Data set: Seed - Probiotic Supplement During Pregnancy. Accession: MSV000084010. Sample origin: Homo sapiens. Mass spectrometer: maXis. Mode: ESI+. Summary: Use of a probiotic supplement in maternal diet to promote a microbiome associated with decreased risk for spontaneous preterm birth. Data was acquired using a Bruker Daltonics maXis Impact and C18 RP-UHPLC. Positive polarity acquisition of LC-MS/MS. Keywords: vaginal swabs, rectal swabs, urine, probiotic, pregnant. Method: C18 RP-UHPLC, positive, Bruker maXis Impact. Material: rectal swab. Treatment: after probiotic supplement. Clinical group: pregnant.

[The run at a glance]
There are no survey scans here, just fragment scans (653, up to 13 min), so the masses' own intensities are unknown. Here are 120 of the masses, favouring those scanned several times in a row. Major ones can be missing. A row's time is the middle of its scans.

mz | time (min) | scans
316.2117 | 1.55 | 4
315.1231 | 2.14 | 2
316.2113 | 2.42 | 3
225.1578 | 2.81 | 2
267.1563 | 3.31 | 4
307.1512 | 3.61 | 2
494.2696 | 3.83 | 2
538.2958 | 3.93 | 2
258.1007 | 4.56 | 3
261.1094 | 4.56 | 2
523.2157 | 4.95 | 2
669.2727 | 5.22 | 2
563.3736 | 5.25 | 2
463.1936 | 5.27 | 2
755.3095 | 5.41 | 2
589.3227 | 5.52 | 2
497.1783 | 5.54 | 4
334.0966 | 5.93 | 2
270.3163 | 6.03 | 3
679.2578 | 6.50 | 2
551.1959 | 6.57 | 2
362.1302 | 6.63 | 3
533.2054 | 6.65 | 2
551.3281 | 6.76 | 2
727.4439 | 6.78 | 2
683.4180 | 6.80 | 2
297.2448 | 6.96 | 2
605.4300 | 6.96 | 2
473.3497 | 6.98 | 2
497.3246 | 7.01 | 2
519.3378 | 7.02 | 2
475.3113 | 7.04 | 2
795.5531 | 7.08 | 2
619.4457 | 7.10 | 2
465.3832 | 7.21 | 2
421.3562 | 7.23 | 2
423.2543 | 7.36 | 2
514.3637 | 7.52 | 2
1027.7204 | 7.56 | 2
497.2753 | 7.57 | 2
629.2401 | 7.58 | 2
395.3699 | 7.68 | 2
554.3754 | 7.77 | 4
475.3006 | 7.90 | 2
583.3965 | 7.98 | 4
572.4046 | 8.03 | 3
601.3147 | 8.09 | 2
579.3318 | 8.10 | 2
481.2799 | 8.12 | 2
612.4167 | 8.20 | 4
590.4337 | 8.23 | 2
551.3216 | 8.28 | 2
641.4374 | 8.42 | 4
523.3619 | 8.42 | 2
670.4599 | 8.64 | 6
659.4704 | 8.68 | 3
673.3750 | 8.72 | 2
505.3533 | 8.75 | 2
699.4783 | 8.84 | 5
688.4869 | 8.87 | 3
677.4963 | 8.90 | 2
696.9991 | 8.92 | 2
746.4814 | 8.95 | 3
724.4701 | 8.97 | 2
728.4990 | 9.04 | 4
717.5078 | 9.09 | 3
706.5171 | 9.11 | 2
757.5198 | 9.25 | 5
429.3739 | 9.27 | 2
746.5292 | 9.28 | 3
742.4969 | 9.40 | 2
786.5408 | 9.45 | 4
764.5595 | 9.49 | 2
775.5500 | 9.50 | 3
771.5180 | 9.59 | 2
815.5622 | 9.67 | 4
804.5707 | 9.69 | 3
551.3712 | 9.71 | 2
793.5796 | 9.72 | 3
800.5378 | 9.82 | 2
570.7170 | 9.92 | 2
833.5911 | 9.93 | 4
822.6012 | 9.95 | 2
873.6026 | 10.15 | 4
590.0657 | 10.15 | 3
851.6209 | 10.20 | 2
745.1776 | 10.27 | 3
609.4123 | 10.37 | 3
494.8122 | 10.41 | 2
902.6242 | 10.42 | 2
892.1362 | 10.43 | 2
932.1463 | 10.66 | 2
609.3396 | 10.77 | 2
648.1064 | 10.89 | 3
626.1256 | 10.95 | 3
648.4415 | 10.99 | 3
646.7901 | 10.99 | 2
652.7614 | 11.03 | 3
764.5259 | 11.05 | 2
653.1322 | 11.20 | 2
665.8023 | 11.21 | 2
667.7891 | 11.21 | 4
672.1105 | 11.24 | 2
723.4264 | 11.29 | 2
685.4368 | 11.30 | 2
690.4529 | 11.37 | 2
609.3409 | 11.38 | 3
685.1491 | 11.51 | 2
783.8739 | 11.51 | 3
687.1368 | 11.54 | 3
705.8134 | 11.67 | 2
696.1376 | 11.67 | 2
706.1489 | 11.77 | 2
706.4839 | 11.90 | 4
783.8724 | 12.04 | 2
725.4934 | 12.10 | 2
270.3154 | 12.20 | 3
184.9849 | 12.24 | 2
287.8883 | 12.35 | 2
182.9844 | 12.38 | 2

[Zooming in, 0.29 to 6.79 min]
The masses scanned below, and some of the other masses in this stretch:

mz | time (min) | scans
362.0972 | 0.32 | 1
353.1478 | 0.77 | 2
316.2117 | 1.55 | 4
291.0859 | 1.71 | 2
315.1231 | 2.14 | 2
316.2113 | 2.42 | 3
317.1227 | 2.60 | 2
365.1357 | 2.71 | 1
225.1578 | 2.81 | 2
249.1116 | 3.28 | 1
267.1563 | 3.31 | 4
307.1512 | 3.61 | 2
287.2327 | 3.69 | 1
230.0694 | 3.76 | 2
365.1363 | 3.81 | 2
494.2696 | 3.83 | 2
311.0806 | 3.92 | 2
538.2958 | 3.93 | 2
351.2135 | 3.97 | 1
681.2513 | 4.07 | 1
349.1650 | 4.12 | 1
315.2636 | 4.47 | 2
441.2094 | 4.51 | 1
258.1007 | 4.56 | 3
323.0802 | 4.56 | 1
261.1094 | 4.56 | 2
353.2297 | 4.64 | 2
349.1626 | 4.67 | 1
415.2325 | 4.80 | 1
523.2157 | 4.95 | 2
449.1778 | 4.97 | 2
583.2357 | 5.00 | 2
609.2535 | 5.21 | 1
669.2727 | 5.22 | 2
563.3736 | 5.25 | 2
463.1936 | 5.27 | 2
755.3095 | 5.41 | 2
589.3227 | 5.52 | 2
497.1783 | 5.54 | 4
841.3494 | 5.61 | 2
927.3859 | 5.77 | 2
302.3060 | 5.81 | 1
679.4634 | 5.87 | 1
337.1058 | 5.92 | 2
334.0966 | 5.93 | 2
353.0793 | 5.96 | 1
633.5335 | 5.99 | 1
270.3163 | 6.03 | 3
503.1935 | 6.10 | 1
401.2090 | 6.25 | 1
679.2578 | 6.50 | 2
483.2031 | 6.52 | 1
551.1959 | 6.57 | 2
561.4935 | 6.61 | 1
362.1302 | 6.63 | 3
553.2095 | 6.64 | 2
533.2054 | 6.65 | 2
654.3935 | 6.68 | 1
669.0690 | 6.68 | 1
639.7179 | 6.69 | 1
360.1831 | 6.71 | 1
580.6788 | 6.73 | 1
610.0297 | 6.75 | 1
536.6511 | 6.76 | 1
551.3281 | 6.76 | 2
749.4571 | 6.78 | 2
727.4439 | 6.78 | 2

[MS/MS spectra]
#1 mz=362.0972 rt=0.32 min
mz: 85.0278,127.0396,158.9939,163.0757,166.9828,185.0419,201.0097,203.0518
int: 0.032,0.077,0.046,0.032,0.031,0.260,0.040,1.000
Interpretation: Tentative formulas, best first: C14H17N3NaO7+ 0.12.

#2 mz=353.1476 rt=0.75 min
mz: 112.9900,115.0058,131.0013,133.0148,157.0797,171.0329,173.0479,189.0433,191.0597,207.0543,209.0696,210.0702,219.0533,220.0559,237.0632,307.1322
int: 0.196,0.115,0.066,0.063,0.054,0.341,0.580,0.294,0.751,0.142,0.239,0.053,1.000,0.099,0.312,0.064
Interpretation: Ion formula probably C18H22N2NaO4+. This ion alone may not settle the call. Confidence 0.54.
Peak formulas, by exact mass:
m/z 237.0632 C12H10N2NaO2+
m/z 219.0533 C12H8N2NaO+
m/z 207.0543 C11H8N2NaO+

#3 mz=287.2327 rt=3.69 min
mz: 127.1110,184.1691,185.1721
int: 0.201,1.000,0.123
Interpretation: Likely carboxymethyl-dimethyl-[3-(octanoylamino)propyl]azanium, CCCCCCCC(=O)NCCC[N+](C)(C)CC(=O)[O-] (C15H30N2O3, [M+H]+). Confidence 0.82.
Candidates for C15H30N2O3 [M+H]+, with the chance of each:
carboxymethyl-dimethyl-[3-(octanoylamino)propyl]azanium, CCCCCCCC(=O)NCCC[N+](C)(C)CC(=O)[O-], p=82%
not listed, p=18%
Peak formulas, by exact mass:
m/z 184.1691 C11H22NO+
m/z 127.1110 C8H15O+

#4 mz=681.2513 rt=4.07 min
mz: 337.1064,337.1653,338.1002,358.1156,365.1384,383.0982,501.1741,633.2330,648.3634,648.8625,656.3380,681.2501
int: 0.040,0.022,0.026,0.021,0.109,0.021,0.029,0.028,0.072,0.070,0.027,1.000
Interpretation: Ion formula probably C34H42NaO13+. This ion alone may not settle the call. Confidence 0.64.
Peak formulas, by exact mass:
m/z 681.2501 precursor
m/z 633.2330 C33H38NaO11+ (loss of CH4O2)

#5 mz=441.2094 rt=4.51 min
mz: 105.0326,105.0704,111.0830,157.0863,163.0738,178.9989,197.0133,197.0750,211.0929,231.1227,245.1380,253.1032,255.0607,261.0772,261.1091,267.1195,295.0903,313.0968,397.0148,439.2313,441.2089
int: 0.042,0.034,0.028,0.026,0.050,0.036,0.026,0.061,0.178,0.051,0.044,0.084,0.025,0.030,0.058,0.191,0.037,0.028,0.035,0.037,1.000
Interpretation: Ion formula probably C20H34NaO9+.
Peak formulas, by exact mass:
m/z 441.2089 precursor
m/z 261.1091 C13H18NaO4+
m/z 253.1032 C11H18NaO5+
m/z 231.1227 C11H19O5+
m/z 211.0929 C9H16NaO4+
m/z 157.0863 C8H13O3+
m/z 105.0704 C8H9+

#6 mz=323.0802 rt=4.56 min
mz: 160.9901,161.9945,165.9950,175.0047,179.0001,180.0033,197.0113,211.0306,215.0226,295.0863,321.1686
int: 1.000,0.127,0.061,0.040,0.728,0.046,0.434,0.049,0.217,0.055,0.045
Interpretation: Likely metal adduct ion. Confidence 0.71.

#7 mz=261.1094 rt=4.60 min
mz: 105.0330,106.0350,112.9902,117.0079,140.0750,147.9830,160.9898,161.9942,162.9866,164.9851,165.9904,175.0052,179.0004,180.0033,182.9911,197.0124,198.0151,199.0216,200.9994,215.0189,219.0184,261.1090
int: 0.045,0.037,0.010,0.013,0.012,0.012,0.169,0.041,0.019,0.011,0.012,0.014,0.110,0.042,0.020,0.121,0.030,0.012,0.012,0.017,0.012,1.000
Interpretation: The ion is C13H18NaO4+. This ion alone may not settle the call.

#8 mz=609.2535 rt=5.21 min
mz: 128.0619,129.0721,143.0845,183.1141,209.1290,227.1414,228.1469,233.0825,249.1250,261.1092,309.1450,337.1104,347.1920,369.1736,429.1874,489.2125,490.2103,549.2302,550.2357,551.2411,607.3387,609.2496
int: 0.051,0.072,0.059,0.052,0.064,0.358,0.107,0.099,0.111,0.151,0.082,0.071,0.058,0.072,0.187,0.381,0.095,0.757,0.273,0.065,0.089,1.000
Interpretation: Likely formula C28H42O13 ([M+Na]+, ion C28H42NaO13+). This scan alone may not settle the call. Confidence 0.90.
Peak formulas, by exact mass:
m/z 609.2496 precursor
m/z 549.2302 C26H38NaO11+ (loss of C2H4O2)
m/z 429.1874 C22H30NaO7+
m/z 369.1736 C15H29O10+
m/z 233.0825 C13H13O4+

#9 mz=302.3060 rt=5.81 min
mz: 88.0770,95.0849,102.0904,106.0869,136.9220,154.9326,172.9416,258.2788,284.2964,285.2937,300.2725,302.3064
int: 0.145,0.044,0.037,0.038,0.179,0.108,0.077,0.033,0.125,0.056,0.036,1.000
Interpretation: The ion is C18H40NO2+. This scan alone may not settle the call.

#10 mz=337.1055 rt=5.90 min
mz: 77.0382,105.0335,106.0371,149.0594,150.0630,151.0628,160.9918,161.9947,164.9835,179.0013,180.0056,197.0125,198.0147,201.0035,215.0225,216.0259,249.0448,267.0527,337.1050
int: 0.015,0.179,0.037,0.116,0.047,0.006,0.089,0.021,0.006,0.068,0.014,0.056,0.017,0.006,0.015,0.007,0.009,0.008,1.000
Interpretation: Likely Diethylene glycol dibenzoate, O=C(OCCOCCOC(=O)c1ccccc1)c1ccccc1 (C18H18O5, [M+Na]+). Confidence 0.87. Class: Benzene and substituted derivatives.
Candidates for C18H18O5 [M+Na]+, with the chance of each:
Diethylene glycol dibenzoate, O=C(OCCOCCOC(=O)c1ccccc1)c1ccccc1, p=87%
not listed, p=13%
Peak formulas, by exact mass:
m/z 337.1050 precursor
m/z 149.0594 C9H9O2+
m/z 105.0335 C7H5O+ benzoyl
m/z 77.0382 C6H5+ phenyl

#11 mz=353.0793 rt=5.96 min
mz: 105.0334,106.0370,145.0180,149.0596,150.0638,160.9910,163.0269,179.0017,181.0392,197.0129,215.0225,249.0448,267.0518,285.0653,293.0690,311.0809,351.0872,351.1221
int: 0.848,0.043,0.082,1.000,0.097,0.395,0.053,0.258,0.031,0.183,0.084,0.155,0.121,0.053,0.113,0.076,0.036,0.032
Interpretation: Elutes with scan 10, and the two masses fit one molecule, C18H18O5, as [M+Na]+ there and [M+K]+ here. Likely Diethylene glycol dibenzoate, O=C(OCCOCCOC(=O)c1ccccc1)c1ccccc1 (C18H18O5, [M+K]+). Confidence 0.87. Class: Benzene and substituted derivatives.
Candidates for C18H18O5 [M+K]+, with the chance of each:
Diethylene glycol dibenzoate, O=C(OCCOCCOC(=O)c1ccccc1)c1ccccc1, p=87%
not listed, p=13%
Peak formulas, by exact mass:
m/z 149.0596 C9H9O2+
m/z 105.0334 C7H5O+ benzoyl

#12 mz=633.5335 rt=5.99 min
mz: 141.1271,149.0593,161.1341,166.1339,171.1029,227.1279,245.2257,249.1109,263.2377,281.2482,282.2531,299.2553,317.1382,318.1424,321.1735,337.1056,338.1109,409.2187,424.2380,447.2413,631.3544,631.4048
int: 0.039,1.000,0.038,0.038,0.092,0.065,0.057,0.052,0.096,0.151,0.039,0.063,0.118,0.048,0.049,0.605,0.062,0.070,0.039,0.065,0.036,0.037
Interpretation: Ion formula probably C36H73O8+. This scan alone may not settle the call. Confidence 0.85.
Peak formulas, by exact mass:
m/z 299.2553 C18H35O3+
m/z 281.2482 C18H33O2+
m/z 263.2377 C18H31O+
m/z 245.2257 C18H29+
m/z 227.1279 C12H19O4+
m/z 171.1029 C9H15O3+
m/z 149.0593 C9H9O2+

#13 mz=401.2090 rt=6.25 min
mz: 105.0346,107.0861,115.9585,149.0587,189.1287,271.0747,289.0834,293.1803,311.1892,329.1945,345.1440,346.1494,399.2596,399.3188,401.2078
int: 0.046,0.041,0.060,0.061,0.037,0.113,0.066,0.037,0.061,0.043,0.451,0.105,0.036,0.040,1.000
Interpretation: Losses from the precursor: C4H8 to 345.1440. Small ions: 107.0861 C8H11+. Tentative formulas, best first: C22H29N2O5+ 0.33.

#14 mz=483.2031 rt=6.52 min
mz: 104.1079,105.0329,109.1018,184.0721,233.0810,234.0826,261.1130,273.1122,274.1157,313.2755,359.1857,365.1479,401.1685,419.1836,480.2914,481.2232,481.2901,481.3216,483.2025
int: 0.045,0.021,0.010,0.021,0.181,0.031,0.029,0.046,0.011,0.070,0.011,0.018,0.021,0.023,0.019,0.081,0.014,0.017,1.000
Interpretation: Losses from the precursor: CH2O2 + H2O to 419.1836. Small ions: 109.1018 C8H13+, 104.1079 C5H14NO+. Possible markers: 104.1079 (choline).

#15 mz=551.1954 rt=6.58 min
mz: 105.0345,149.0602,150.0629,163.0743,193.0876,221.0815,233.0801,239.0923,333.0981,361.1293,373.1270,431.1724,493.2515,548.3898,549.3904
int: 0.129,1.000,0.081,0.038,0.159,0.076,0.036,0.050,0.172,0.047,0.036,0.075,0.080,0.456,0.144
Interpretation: Likely formula C30H30O10 ([M+H]+, ion C30H31O10+). Confidence 0.81.
Candidates for C30H30O10 [M+H]+, with the chance of each:
O=C(OCCOCCOC(=O)c1ccccc1C(=O)OCCOCCOC(=O)c1ccccc1)c1ccccc1 (in silico), p=19%
not listed, p=81%
Peak formulas, by exact mass:
m/z 431.1724 C23H27O8+
m/z 361.1293 C19H21O7+
m/z 333.0981 C17H17O7+
m/z 239.0923 C12H15O5+
m/z 221.0815 C12H13O4+
m/z 193.0876 C11H13O3+
m/z 149.0602 C9H9O2+
m/z 105.0345 C7H5O+

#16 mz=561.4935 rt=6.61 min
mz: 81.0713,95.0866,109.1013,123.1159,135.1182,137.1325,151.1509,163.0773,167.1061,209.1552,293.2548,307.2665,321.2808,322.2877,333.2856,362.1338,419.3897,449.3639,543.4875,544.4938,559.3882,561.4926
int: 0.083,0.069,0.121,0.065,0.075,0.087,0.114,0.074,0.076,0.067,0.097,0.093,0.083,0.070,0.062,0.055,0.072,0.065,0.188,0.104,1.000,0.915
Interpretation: Ion formula probably C36H65O4+. This scan alone may not settle the call.

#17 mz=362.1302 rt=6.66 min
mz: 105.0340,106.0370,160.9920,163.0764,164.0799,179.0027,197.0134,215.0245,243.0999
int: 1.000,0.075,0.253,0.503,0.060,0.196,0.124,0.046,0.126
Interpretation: Not annotated.

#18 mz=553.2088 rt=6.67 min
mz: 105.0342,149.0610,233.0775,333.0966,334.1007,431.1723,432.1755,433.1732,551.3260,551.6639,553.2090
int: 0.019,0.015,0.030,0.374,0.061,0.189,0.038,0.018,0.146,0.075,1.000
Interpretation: Ion formula probably C28H34NaO10+. This scan alone may not settle the call. Confidence 0.71.
Candidates for C28H34O10 [M+Na]+, with the chance of each:
bis[2-(2-benzoyloxyethoxy)ethyl] hexanedioate, O=C(CCCCC(=O)OCCOCCOC(=O)c1ccccc1)OCCOCCOC(=O)c1ccccc1, p=34%
not listed, p=66%
Peak formulas, by exact mass:
m/z 553.2090 precursor
m/z 431.1723 C23H27O8+
m/z 233.0775 C11H14NaO4+
m/z 105.0342 C7H5O+

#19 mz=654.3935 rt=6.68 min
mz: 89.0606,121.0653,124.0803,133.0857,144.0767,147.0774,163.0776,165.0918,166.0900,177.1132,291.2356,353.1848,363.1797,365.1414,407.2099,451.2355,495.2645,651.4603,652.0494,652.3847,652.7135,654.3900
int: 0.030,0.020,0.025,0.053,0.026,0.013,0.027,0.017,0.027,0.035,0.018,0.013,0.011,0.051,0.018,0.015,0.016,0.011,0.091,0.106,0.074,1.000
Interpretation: Small ions: 89.0606 C4H9O2+. Possible markers: 89.0606 (polyethylene glycol unit).

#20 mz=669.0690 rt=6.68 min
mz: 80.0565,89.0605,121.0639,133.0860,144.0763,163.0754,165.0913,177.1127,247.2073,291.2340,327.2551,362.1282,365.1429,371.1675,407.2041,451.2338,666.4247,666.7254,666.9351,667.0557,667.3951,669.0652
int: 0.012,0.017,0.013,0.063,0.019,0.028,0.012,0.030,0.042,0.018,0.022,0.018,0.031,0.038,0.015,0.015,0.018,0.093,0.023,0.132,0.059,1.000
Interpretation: Small ions: 89.0605 C4H9O2+.

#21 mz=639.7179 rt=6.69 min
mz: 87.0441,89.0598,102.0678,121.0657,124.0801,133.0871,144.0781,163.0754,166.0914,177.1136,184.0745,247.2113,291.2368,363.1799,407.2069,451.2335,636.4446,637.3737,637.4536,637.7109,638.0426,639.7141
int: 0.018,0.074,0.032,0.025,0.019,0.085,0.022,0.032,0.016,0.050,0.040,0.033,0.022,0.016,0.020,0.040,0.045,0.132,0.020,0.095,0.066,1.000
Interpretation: Small ions: 89.0598 C4H9O2+, 87.0441 C4H7O2+. Possible markers: 89.0598 (polyethylene glycol unit).

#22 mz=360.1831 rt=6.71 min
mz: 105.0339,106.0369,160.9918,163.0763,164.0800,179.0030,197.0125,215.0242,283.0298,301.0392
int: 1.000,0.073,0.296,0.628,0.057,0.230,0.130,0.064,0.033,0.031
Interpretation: Ion formula probably C20H26NO5+. This ion alone may not settle the call. Confidence 0.72.
Peak formulas, by exact mass:
m/z 163.0763 C10H11O2+
m/z 105.0339 C7H5O+

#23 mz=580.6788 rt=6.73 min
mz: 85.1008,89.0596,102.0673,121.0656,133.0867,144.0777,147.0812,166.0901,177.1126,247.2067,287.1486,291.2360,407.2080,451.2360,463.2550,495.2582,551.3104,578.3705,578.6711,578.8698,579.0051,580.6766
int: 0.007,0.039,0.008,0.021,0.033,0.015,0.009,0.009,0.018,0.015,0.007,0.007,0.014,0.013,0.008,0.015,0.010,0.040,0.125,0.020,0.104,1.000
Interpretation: Small ions: 89.0596 C4H9O2+, 85.1008 C6H13+. Possible markers: 89.0596 (polyethylene glycol unit).

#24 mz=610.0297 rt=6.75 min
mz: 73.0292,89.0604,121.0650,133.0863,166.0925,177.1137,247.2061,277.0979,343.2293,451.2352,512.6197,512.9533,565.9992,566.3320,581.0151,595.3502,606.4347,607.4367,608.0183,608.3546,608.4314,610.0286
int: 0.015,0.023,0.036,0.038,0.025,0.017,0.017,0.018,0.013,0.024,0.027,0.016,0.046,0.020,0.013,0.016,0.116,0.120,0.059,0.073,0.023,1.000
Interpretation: Small ions: 89.0604 C4H9O2+, 73.0292 C3H5O2+. Possible markers: 89.0604 (polyethylene glycol unit).

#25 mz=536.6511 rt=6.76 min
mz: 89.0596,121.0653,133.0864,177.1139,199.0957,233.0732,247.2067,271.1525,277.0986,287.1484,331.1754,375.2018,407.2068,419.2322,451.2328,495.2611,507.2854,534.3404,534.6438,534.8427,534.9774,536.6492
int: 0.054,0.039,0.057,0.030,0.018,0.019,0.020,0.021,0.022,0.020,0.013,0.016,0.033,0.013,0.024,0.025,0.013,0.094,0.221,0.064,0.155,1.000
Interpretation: Small ions: 89.0596 C4H9O2+. Possible markers: 89.0596 (polyethylene glycol unit).

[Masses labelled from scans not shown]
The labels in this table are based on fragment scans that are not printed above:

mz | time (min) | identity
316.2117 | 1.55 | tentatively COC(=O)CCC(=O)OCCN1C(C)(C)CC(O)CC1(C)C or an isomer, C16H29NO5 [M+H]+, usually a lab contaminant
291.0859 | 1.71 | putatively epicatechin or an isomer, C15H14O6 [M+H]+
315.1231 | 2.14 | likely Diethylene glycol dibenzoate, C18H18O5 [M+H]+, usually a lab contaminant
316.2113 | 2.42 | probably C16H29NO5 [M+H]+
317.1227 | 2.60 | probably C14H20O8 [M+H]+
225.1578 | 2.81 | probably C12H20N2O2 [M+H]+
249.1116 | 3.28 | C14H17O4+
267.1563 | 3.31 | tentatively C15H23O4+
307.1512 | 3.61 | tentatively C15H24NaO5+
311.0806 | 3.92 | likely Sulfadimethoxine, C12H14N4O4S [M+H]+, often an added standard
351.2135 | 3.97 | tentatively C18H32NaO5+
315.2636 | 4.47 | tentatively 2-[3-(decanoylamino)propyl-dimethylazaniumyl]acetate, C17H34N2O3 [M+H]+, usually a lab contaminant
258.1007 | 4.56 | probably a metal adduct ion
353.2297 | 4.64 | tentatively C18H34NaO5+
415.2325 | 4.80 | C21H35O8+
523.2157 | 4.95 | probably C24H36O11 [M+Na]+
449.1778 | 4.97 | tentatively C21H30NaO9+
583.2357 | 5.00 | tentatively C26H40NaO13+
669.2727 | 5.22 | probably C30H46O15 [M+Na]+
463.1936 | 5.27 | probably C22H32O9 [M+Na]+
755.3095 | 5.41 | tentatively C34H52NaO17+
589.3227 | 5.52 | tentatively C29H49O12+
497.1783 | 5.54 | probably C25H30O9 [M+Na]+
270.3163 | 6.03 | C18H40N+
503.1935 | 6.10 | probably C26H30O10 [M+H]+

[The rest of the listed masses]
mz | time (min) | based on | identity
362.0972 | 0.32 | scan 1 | unassigned
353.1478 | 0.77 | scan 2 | tentatively C18H22N2NaO4+
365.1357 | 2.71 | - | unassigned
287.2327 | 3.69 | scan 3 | likely carboxymethyl-dimethyl-[3-(octanoylamino)propyl]azanium, C15H30N2O3 [M+H]+, usually a lab contaminant
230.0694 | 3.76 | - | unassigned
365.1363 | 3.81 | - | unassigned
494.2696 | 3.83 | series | likely an ethoxylated polymer, in a series 44.026 Da apart in neutral mass
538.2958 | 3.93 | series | likely an ethoxylated polymer, in a series 44.026 Da apart in neutral mass
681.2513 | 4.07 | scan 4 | tentatively C34H42NaO13+
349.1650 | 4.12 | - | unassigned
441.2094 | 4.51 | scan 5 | tentatively C20H34NaO9+
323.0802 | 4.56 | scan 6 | probably a metal adduct ion
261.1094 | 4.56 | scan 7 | probably C13H18NaO4+
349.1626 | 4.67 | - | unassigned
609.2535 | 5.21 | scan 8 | probably C28H42O13 [M+Na]+
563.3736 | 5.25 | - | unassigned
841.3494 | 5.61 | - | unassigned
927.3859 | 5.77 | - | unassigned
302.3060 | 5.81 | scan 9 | probably C18H40NO2+
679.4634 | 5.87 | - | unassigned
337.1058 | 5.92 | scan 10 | likely Diethylene glycol dibenzoate, C18H18O5 [M+Na]+, usually a lab contaminant
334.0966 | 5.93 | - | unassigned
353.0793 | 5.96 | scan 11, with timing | probably [M+K]+ of the molecule that gives 337.1058 (likely Diethylene glycol dibenzoate), usually a lab contaminant
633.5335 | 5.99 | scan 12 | tentatively C36H73O8+
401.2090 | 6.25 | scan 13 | unassigned
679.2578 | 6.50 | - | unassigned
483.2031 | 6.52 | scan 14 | unassigned
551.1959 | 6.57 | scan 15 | probably C30H30O10 [M+H]+
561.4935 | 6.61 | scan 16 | tentatively C36H65O4+
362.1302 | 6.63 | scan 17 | unassigned
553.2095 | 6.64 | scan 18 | tentatively C28H34NaO10+
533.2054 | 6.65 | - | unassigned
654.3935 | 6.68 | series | likely an ethoxylated polymer, in a series 44.026 Da apart in neutral mass
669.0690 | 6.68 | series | likely an ethoxylated polymer, in a series 44.026 Da apart in neutral mass
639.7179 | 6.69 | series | likely an ethoxylated polymer, in a series 44.026 Da apart in neutral mass
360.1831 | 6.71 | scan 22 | tentatively C20H26NO5+
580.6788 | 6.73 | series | likely an ethoxylated polymer, in a series 44.026 Da apart in neutral mass
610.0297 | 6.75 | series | likely an ethoxylated polymer, in a series 44.026 Da apart in neutral mass
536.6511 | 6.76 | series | likely an ethoxylated polymer, in a series 44.026 Da apart in neutral mass
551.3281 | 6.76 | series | likely an ethoxylated polymer, in a series 44.026 Da apart in neutral mass
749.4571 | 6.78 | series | likely an ethoxylated polymer, in a series 44.026 Da apart in neutral mass
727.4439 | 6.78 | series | likely an ethoxylated polymer, in a series 44.026 Da apart in neutral mass

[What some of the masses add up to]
- At 5.92 min, 2 masses probably come from one molecule, likely Diethylene glycol dibenzoate (C18H18O5), usually a lab contaminant: 337.1058 [M+Na]+ and 353.0793 [M+K]+.